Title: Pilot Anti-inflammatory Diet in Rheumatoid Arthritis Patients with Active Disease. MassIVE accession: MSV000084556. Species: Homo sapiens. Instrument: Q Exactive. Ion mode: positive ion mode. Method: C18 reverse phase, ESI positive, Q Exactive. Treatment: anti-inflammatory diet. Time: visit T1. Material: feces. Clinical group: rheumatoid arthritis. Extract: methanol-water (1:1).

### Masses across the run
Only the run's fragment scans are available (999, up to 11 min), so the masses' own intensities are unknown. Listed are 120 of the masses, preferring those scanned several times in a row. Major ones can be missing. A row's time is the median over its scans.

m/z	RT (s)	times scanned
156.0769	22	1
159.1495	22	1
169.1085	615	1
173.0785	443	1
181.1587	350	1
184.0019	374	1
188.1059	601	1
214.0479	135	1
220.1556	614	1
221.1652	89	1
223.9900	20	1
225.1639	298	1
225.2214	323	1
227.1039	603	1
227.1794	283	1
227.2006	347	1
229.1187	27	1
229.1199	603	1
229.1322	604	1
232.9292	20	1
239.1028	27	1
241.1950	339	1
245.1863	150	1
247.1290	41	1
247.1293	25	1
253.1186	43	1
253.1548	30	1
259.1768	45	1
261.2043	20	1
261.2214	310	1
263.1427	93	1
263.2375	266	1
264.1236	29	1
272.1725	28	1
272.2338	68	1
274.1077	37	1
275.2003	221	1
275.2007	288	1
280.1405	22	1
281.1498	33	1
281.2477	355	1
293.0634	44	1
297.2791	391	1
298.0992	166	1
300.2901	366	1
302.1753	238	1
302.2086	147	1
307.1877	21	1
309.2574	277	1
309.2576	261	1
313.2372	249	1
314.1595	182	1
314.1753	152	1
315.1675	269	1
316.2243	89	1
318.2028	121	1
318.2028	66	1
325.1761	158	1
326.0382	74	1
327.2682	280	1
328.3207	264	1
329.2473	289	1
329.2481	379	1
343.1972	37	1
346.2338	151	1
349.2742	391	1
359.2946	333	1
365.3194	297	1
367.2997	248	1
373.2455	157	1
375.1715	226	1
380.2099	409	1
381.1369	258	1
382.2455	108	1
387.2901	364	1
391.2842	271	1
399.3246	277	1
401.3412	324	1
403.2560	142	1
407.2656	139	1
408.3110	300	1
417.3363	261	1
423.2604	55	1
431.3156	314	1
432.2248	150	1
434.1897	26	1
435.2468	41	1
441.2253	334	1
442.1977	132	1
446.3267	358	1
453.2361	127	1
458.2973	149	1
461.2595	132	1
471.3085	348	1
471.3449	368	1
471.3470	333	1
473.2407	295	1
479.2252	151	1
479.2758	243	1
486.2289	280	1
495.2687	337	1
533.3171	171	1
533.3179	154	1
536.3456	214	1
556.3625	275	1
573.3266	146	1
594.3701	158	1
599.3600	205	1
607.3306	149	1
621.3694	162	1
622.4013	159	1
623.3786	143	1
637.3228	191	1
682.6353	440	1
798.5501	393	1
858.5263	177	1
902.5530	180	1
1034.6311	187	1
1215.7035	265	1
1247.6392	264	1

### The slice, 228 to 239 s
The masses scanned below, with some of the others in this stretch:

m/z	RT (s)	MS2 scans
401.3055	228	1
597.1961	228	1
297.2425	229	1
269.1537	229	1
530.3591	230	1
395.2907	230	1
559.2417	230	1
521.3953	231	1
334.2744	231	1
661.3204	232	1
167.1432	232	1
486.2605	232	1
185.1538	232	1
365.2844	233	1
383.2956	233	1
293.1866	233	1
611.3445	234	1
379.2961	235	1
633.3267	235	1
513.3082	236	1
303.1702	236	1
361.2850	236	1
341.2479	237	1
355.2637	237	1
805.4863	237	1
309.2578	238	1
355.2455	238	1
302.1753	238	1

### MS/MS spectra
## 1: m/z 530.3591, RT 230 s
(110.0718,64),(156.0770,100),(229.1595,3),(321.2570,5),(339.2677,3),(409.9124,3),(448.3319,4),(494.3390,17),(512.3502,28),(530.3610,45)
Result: [M+H]+ of C30H47N3O5; probably His-CDCA, CC(CCC(=O)NC(Cc1cnc[nH]1)C(=O)O)C1CCC2C3C(O)CC4CC(O)CCC4(C)C3CCC12C or a near isomer. Class: Steroids and steroid derivatives.
Fragment ions: 530.3610 C30H48N3O5+ precursor | 512.3502 C30H46N3O4+ (loss of H2O) | 494.3390 C30H44N3O3+ (loss of 2 H2O) | 156.0770 C6H10N3O2+ | 110.0718 C5H8N3+

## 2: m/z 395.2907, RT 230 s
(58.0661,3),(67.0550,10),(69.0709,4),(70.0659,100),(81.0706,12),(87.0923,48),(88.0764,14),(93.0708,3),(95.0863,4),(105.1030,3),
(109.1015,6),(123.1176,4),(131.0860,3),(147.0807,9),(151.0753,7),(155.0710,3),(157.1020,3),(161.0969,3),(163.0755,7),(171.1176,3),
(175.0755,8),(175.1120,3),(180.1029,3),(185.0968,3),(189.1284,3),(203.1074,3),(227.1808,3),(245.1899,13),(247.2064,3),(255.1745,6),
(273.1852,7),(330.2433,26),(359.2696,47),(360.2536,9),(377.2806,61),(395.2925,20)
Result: C22H39N2O4+; most likely C22H38N2O4 as [M+H]+. No structure assigned.
Fragment ions: 395.2925 C22H39N2O4+ precursor | 377.2806 C22H37N2O3+ (loss of H2O) | 360.2536 C22H34NO3+ (loss of H2O + NH3) | 359.2696 C22H35N2O2+ (loss of 2 H2O) | 330.2433 C21H32NO2+ | 245.1899 C17H25O+ | 175.0755 C11H11O2+ | 163.0755 C10H11O2+ | 151.0753 C9H11O2+ | 147.0807 C10H11O+ | 123.1176 C9H15+ | 109.1015 C8H13+ | 88.0764 C4H10NO+ | 87.0923 C4H11N2+ | 81.0706 C6H9+ | 70.0659 C4H8N+ | 67.0550 C5H7+

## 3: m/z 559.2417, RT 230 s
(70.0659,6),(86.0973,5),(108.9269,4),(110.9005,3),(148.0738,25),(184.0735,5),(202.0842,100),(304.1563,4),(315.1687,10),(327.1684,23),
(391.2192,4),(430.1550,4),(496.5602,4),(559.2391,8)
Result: Tentative formulas, best first: C30H36N2NaO7+ 0.28. By mass alone: 70.0659 C4H8N+.

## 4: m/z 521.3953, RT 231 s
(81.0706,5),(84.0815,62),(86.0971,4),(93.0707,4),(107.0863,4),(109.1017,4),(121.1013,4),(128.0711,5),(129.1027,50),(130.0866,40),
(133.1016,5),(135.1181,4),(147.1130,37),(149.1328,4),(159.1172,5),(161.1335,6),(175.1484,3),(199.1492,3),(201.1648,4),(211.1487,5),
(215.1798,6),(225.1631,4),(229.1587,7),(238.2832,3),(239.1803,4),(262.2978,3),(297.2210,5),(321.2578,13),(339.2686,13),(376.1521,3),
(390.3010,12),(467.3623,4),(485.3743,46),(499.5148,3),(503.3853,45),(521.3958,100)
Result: C30H53N2O5+; most likely C30H52N2O5 as [M+H]+. No structure assigned. Class: Steroids and steroid derivatives.
Fragment ions: 521.3958 C30H53N2O5+ precursor | 503.3853 C30H51N2O4+ (loss of H2O) | 485.3743 C30H49N2O3+ (loss of 2 H2O) | 390.3010 C24H40NO3+ | 239.1803 C18H23+ | 229.1587 C16H21O+ | 215.1798 C16H23+ | 211.1487 C16H19+ | 201.1648 C15H21+ | 199.1492 C15H19+ | 175.1484 C13H19+ | 161.1335 C12H17+ | 159.1172 C12H15+ | 149.1328 C11H17+ | 147.1130 C6H15N2O2+ | 135.1181 C10H15+ | 133.1016 C10H13+ | 130.0866 C6H12NO2+ | 129.1027 C6H13N2O+ | 128.0711 C6H10NO2+ | 121.1013 C9H13+ | 109.1017 C8H13+ | 107.0863 C8H11+ | 93.0707 C7H9+ | 86.0971 C5H12N+ | 84.0815 C5H10N+ | 81.0706 C6H9+

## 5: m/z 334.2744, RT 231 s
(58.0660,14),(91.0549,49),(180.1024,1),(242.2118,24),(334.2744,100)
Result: C21H36NO2+; most likely C21H36NO2 as [M]+. No structure assigned. Class: Benzene and substituted derivatives.
Fragment ions: 334.2744 C21H36NO2+ precursor | 242.2118 C14H28NO2+ (loss of C7H8) | 91.0549 C7H7+ | 58.0660 C3H8N+
Candidates for C21H36NO2 [M]+, with the chance of each: 0.20 C[N+](C)(CCCCCCCCCCCC(=O)O)Cc1ccccc1 (in silico) | 0.80 not listed

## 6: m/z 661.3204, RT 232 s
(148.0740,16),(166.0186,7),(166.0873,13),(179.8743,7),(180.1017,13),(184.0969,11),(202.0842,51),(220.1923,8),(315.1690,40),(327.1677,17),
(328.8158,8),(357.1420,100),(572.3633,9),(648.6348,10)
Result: Best ion formula, uncertain: C34H46N4NaO8+. Class: Tetrapyrroles and derivatives.
Fragment ions: 315.1690 C16H24N2NaO3+ | 220.1923 C11H26NO3+ | 202.0842 C10H13NNaO2+ | 184.0969 C9H14NO3+ | 180.1017 C10H14NO2+ | 166.0873 C9H12NO2+ | 148.0740 C7H11NNaO+

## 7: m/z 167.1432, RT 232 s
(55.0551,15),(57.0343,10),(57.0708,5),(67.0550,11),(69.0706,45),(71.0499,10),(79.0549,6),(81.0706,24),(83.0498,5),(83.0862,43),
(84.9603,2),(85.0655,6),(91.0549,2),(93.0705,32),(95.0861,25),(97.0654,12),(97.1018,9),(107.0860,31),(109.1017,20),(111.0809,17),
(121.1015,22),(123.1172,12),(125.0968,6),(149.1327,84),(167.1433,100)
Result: The ion is C11H19O+.
Fragment ions: 167.1433 C11H19O+ precursor | 149.1327 C11H17+ (loss of H2O) | 125.0968 C8H13O+ (loss of C3H6) | 123.1172 C9H15+ (loss of C2H4O) | 121.1015 C9H13+ (loss of C2H6O) | 111.0809 C7H11O+ (loss of C4H8) | 109.1017 C8H13+ (loss of C3H6O) | 107.0860 C8H11+ (loss of C3H8O) | 97.1018 C7H13+ (loss of C4H6O) | 97.0654 C6H9O+ (loss of C5H10) | 95.0861 C7H11+ (loss of C4H8O) | 93.0705 C7H9+ (loss of C4H10O) | 85.0655 C5H9O+ (loss of C6H10) | 83.0862 C6H11+ (loss of C5H8O) | 83.0498 C5H7O+ (loss of C6H12) | 81.0706 C6H9+ (loss of C5H10O) | 79.0549 C6H7+ (loss of C5H12O) | 71.0499 C4H7O+ (loss of C7H12) | 69.0706 C5H9+ (loss of C6H10O) | 67.0550 C5H7+ | 57.0708 C4H9+ | 57.0343 C3H5O+ | 55.0551 C4H7+

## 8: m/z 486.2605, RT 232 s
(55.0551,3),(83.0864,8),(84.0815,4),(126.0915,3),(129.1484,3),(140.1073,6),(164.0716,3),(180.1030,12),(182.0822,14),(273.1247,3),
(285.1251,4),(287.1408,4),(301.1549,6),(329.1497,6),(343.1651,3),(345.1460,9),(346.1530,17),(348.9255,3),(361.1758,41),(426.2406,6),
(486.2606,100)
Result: Best ion formula, uncertain: C26H36N3O6+.
Fragment ions: 486.2606 C26H36N3O6+ precursor | 426.2406 C24H32N3O4+ (loss of C2H4O2) | 361.1758 C19H25N2O5+ | 346.1530 C18H22N2O5+• | 345.1460 C18H21N2O5+ | 343.1651 C19H23N2O4+ | 329.1497 C18H21N2O4+ | 301.1549 C17H21N2O3+ | 287.1408 C16H19N2O3+ | 285.1251 C16H17N2O3+ | 273.1247 C15H17N2O3+ | 182.0822 C9H12NO3+ | 180.1030 C10H14NO2+ | 164.0716 C9H10NO2+ | 140.1073 C8H14NO+ | 126.0915 C7H12NO+ | 84.0815 C5H10N+ | 83.0864 C6H11+ | 55.0551 C4H7+

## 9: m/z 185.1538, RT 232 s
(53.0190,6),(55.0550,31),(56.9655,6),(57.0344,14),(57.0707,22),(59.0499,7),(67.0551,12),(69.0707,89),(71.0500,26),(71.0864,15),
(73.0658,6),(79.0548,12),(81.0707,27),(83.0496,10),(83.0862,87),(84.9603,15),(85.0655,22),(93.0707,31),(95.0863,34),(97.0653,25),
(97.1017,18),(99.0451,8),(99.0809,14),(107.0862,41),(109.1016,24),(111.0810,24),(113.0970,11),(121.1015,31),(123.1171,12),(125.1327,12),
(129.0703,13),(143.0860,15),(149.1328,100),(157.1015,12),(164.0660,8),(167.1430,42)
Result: [M+H]+ of C11H20O2; probably delta-Undecalactone, CCCCCCC1CCCC(=O)O1 or a near isomer.
Fragment ions: 167.1430 C11H19O+ (loss of H2O) | 149.1328 C11H17+ (loss of 2 H2O) | 125.1327 C9H17+ (loss of C2H4O2) | 123.1171 C9H15+ (loss of C2H6O2) | 121.1015 C9H13+ | 113.0970 C7H13O+ (loss of C4H8O) | 111.0810 C7H11O+ (loss of C4H10O) | 109.1016 C8H13+ (loss of C3H8O2) | 107.0862 C8H11+ | 99.0809 C6H11O+ (loss of C5H10O) | 99.0451 C5H7O2+ (loss of C6H14) | 97.1017 C7H13+ (loss of C4H8O2) | 97.0653 C6H9O+ (loss of C5H12O) | 95.0863 C7H11+ (loss of C4H10O2) | 93.0707 C7H9+ | 85.0655 C5H9O+ | 83.0862 C6H11+ | 83.0496 C5H7O+ | 81.0707 C6H9+ | 79.0548 C6H7+ | 73.0658 C4H9O+ | 71.0864 C5H11+ | 71.0500 C4H7O+ | 69.0707 C5H9+ | 67.0551 C5H7+ | 59.0499 C3H7O+ | 57.0707 C4H9+ | 57.0344 C3H5O+ | 55.0550 C4H7+
Candidates, with the chance of each: 0.15 delta-Undecalactone, CCCCCCC1CCCC(=O)O1 as [M+H]+ | 0.06 11-hydroxyundecanoic acid, O=C(O)CCCCCCCCCCO as [M+H-H2O]+ | 0.04 CCCCCCC1(C)CCC(=O)O1 as [M+H]+ | 0.75 not listed

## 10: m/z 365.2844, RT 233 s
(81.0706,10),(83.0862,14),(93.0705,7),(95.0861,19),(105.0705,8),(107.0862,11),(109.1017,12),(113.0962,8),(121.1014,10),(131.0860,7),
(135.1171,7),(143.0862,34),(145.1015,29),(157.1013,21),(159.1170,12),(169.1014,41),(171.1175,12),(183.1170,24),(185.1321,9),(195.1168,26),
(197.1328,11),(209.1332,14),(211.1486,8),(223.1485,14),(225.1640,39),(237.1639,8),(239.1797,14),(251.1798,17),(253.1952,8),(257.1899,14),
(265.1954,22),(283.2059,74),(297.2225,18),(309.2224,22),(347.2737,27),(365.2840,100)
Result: The ion is C26H37O+.
Fragment ions: 365.2840 C26H37O+ precursor | 347.2737 C26H35+ (loss of H2O) | 309.2224 C22H29O+ (loss of C4H8) | 297.2225 C21H29O+ (loss of C5H8) | 283.2059 C20H27O+ (loss of C6H10) | 265.1954 C20H25+ | 257.1899 C18H25O+ | 253.1952 C19H25+ | 251.1798 C19H23+ | 239.1797 C18H23+ | 237.1639 C18H21+ | 225.1640 C17H21+ | 223.1485 C17H19+ | 211.1486 C16H19+ | 209.1332 C16H17+ | 197.1328 C15H17+ | 195.1168 C15H15+ | 185.1321 C14H17+ | 183.1170 C14H15+ | 171.1175 C13H15+ | 169.1014 C13H13+ | 159.1170 C12H15+ | 157.1013 C12H13+ | 145.1015 C11H13+ | 143.0862 C11H11+ | 135.1171 C10H15+ | 131.0860 C10H11+ | 121.1014 C9H13+ | 113.0962 C7H13O+ | 109.1017 C8H13+ | 107.0862 C8H11+ | 105.0705 C8H9+ | 95.0861 C7H11+ | 93.0705 C7H9+ | 83.0862 C6H11+ | 81.0706 C6H9+

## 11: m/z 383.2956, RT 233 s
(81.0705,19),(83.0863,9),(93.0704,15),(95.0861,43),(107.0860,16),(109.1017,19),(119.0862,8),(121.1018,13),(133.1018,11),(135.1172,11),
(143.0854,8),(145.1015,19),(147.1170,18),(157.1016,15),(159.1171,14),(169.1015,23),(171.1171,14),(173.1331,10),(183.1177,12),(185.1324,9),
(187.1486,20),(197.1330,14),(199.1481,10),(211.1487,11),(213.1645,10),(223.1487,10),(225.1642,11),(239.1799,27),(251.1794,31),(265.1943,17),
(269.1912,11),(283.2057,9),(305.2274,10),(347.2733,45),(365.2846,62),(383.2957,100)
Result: The ion is C26H39O2+. Class: Steroids and steroid derivatives.
Fragment ions: 383.2957 C26H39O2+ precursor | 365.2846 C26H37O+ (loss of H2O) | 347.2733 C26H35+ (loss of 2 H2O) | 305.2274 C23H29+ | 283.2057 C20H27O+ | 269.1912 C19H25O+ | 251.1794 C19H23+ | 239.1799 C18H23+ | 225.1642 C17H21+ | 223.1487 C17H19+ | 213.1645 C16H21+ | 211.1487 C16H19+ | 199.1481 C15H19+ | 197.1330 C15H17+ | 187.1486 C14H19+ | 185.1324 C14H17+ | 183.1177 C14H15+ | 173.1331 C13H17+ | 171.1171 C13H15+ | 169.1015 C13H13+ | 159.1171 C12H15+ | 157.1016 C12H13+ | 147.1170 C11H15+ | 145.1015 C11H13+ | 143.0854 C11H11+ | 135.1172 C10H15+ | 133.1018 C10H13+ | 121.1018 C9H13+ | 119.0862 C9H11+ | 109.1017 C8H13+ | 107.0860 C8H11+ | 95.0861 C7H11+ | 93.0704 C7H9+ | 83.0863 C6H11+ | 81.0705 C6H9+
Candidates, with the chance of each: 0.11 CC(=O)CCCC(C)C1CCC2C3=CC=C4CC(O)CC(O)C4(C)C3CCC21C as [M+H-H2O]+ | 0.03 CC(C=CC(C)C1CC(O)C2=C3CC(O)C4CC(O)CCC4(C)C3CCC21C)CO as [M+H-2H2O]+ | 0.86 not listed

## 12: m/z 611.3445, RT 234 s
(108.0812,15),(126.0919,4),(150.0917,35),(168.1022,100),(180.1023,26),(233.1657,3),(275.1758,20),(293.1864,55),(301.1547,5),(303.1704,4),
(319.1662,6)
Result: Best ion formula, uncertain: C33H47N4O7+. Class: Tetrapyrroles and derivatives.
Fragment ions: 319.1662 C17H23N2O4+ | 303.1704 C17H23N2O3+ | 301.1547 C17H21N2O3+ | 293.1864 C16H25N2O3+ | 275.1758 C16H23N2O2+ | 180.1023 C10H14NO2+ | 168.1022 C9H14NO2+ | 150.0917 C9H12NO+ | 108.0812 C7H10N+

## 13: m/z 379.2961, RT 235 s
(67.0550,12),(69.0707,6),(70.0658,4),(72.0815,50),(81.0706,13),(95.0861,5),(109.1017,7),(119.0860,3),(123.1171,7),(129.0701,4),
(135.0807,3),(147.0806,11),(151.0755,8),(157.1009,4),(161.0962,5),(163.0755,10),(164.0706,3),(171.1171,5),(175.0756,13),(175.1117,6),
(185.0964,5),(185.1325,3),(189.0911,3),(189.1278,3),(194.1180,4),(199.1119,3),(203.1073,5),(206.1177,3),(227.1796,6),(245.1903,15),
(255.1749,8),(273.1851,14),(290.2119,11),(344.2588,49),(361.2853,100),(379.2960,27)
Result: C22H39N2O3+; most likely C22H38N2O3 as [M+H]+. No structure assigned.
Fragment ions: 379.2960 C22H39N2O3+ precursor | 361.2853 C22H37N2O2+ (loss of H2O) | 344.2588 C22H34NO2+ (loss of H2O + NH3) | 290.2119 C18H28NO2+ (loss of C4H11NO) | 245.1903 C17H25O+ | 203.1073 C13H15O2+ | 185.0964 C13H13O+ | 175.1117 C12H15O+ | 175.0756 C11H11O2+ | 171.1171 C13H15+ | 163.0755 C10H11O2+ | 161.0962 C11H13O+ | 151.0755 C9H11O2+ | 147.0806 C10H11O+ | 123.1171 C9H15+ | 109.1017 C8H13+ | 95.0861 C7H11+ | 81.0706 C6H9+ | 72.0815 C4H10N+ | 70.0658 C4H8N+ | 69.0707 C5H9+ | 67.0550 C5H7+

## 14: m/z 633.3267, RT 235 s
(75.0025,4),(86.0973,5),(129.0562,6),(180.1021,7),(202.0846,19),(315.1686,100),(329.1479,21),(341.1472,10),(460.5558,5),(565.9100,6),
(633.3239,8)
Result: C33H46N4NaO7+; most likely C33H46N4O7 as [M+Na]+. No structure assigned. Class: Tetrapyrroles and derivatives. This ion alone may not settle the call.
Fragment ions: 633.3239 C33H46N4NaO7+ precursor | 315.1686 C16H24N2NaO3+ | 202.0846 C10H13NNaO2+ | 180.1021 C10H14NO2+ | 86.0973 C5H12N+

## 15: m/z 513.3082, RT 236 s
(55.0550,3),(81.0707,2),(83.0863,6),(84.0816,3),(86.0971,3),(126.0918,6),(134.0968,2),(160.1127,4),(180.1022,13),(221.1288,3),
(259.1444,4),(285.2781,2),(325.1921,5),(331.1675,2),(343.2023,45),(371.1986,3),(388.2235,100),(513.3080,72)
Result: C28H41N4O5+; most likely C28H40N4O5 as [M+H]+. No structure assigned.
Fragment ions: 513.3080 C28H41N4O5+ precursor | 388.2235 C21H30N3O4+ | 343.2023 C20H27N2O3+ | 325.1921 C20H25N2O2+ | 259.1444 C15H19N2O2+ | 180.1022 C10H14NO2+ | 160.1127 C11H14N+ | 126.0918 C7H12NO+ | 83.0863 C6H11+

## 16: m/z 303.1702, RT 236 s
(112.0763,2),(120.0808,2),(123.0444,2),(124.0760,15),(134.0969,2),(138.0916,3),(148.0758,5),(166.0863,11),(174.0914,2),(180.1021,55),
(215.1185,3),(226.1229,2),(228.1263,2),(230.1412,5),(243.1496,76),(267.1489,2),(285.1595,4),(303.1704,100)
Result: [M+H]+ of C17H22N2O3; a weak lead is CCC1=C(C)C(=O)NC1=Cc1[nH]c(C)c(CCC(=O)O)c1C or something close to it. Class: Tetrapyrroles and derivatives.
Fragment ions: 303.1704 C17H23N2O3+ precursor | 243.1496 C15H19N2O+ (loss of C2H4O2) | 180.1021 C10H14NO2+ | 166.0863 C9H12NO2+ | 148.0758 C9H10NO+ | 124.0760 C7H10NO+
Candidates for C17H22N2O3 [M+H]+, with the chance of each: 0.29 CCC1=C(C)C(=O)NC1=Cc1[nH]c(C)c(CCC(=O)O)c1C | 0.05 CCC1=C(CC)C(=Cc2[nH]cc(CCC(=O)O)c2C)NC1=O | 0.04 CCC1=C(C)C(=O)NC1=Cc1cc(C)c(CCCC(=O)O)[nH]1 | 0.62 not listed

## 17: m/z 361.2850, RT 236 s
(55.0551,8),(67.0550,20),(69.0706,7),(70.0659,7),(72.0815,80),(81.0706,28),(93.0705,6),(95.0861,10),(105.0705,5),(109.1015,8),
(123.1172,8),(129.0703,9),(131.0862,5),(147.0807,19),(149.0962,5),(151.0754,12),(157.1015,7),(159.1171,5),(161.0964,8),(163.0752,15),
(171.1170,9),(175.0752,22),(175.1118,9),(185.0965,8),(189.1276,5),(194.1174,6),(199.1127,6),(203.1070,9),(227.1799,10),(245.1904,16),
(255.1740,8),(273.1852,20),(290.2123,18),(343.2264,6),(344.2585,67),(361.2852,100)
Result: Appears at about the same time as scan 13, and the two masses fit one molecule, C22H38N2O3, as [M+H]+ there and [M+H-H2O]+ here. So this ion is probably C22H37N2O2+.
Fragment ions: 361.2852 C22H37N2O2+ precursor | 344.2585 C22H34NO2+ (loss of NH3) | 290.2123 C18H28NO2+ (loss of C4H9N) | 273.1852 C18H25O2+ (loss of C4H12N2) | 245.1904 C17H25O+ | 227.1799 C17H23+ | 203.1070 C13H15O2+ | 194.1174 C11H16NO2+ | 189.1276 C13H17O+ | 185.0965 C13H13O+ | 175.1118 C12H15O+ | 175.0752 C11H11O2+ | 171.1170 C13H15+ | 163.0752 C10H11O2+ | 161.0964 C11H13O+ | 159.1171 C12H15+ | 157.1015 C12H13+ | 151.0754 C9H11O2+ | 149.0962 C10H13O+ | 147.0807 C10H11O+ | 131.0862 C10H11+ | 129.0703 C10H9+ | 123.1172 C9H15+ | 109.1015 C8H13+ | 105.0705 C8H9+ | 95.0861 C7H11+ | 93.0705 C7H9+ | 81.0706 C6H9+ | 72.0815 C4H10N+ | 70.0659 C4H8N+ | 69.0706 C5H9+ | 67.0550 C5H7+ | 55.0551 C4H7+

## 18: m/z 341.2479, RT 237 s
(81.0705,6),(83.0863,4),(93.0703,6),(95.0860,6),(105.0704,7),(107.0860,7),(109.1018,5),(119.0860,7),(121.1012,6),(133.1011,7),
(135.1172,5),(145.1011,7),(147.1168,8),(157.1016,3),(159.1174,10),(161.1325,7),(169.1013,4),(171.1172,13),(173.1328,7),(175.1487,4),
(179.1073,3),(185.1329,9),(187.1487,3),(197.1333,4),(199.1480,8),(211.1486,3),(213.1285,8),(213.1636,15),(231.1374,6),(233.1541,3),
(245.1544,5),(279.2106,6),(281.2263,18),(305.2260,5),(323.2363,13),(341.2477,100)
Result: C23H33O2+; most likely C23H36O4 as [M+H-2H2O]+. No structure assigned. Class: Steroids and steroid derivatives.
Fragment ions: 341.2477 C23H33O2+ precursor | 281.2263 C21H29+ (loss of C2H4O2) | 279.2106 C21H27+ (loss of C2H6O2) | 245.1544 C16H21O2+ (loss of C7H12) | 233.1541 C15H21O2+ | 213.1636 C16H21+ | 213.1285 C15H17O+ | 211.1486 C16H19+ | 199.1480 C15H19+ | 197.1333 C15H17+ | 187.1487 C14H19+ | 185.1329 C14H17+ | 179.1073 C11H15O2+ | 175.1487 C13H19+ | 173.1328 C13H17+ | 171.1172 C13H15+ | 169.1013 C13H13+ | 161.1325 C12H17+ | 159.1174 C12H15+ | 157.1016 C12H13+ | 147.1168 C11H15+ | 145.1011 C11H13+ | 135.1172 C10H15+ | 133.1011 C10H13+ | 121.1012 C9H13+ | 119.0860 C9H11+ | 109.1018 C8H13+ | 107.0860 C8H11+ | 105.0704 C8H9+ | 95.0860 C7H11+ | 93.0703 C7H9+ | 83.0863 C6H11+ | 81.0705 C6H9+
Candidates for C23H36O4 [M+H-2H2O]+, with the chance of each: 0.08 CC(CC(=O)O)C1CCC2C3C=CC4CC(O)CCC4(C)C3CC(O)C12C | 0.03 CC(CC(=O)O)C1C=CC2C3C(O)CC4CC(O)CCC4(C)C3CCC12C (in silico) | 0.89 not listed

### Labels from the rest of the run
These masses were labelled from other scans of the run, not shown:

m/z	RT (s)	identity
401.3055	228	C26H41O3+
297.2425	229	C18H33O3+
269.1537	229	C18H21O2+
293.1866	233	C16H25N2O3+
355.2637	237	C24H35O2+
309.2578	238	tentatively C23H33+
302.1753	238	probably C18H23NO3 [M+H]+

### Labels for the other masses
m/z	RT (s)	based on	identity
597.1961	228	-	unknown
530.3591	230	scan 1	likely His-CDCA or an isomer, C30H47N3O5 [M+H]+
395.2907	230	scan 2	probably C22H38N2O4 [M+H]+
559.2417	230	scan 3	unknown
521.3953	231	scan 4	probably C30H52N2O5 [M+H]+
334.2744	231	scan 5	probably C21H36NO2 [M]+
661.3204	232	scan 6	tentatively C34H46N4NaO8+
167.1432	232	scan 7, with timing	probably [M+H-H2O]+ of the molecule that gives 185.1538 (likely delta-Undecalactone or an isomer)
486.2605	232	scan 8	tentatively C26H36N3O6+
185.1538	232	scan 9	likely delta-Undecalactone or an isomer, C11H20O2 [M+H]+
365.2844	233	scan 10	C26H37O+
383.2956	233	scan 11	C26H39O2+
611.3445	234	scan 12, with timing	probably [M+H]+ of the molecule that gives 633.3267 (C33H46N4O7)
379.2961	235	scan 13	probably C22H38N2O3 [M+H]+
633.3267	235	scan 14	probably C33H46N4O7 [M+Na]+
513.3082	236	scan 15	probably C28H40N4O5 [M+H]+
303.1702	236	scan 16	tentatively CCC1=C(C)C(=O)NC1=Cc1[nH]c(C)c(CCC(=O)O)c1C or an isomer, C17H22N2O3 [M+H]+
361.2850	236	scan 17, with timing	probably [M+H-H2O]+ of the molecule that gives 379.2961 (C22H38N2O3)
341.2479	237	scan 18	probably C23H36O4 [M+H-2H2O]+
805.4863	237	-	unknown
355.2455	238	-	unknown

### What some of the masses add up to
- At 232 s, 2 masses probably come from one molecule, likely delta-Undecalactone or an isomer (C11H20O2): 185.1538 [M+H]+ and 167.1432 [M+H-H2O]+.
- At 235 s, 2 masses probably come from one molecule, C22H38N2O3: 379.2961 [M+H]+ and 361.2850 [M+H-H2O]+.
- At 235 s, 2 masses probably come from one molecule, C33H46N4O7: 633.3267 [M+Na]+ and 611.3445 [M+H]+.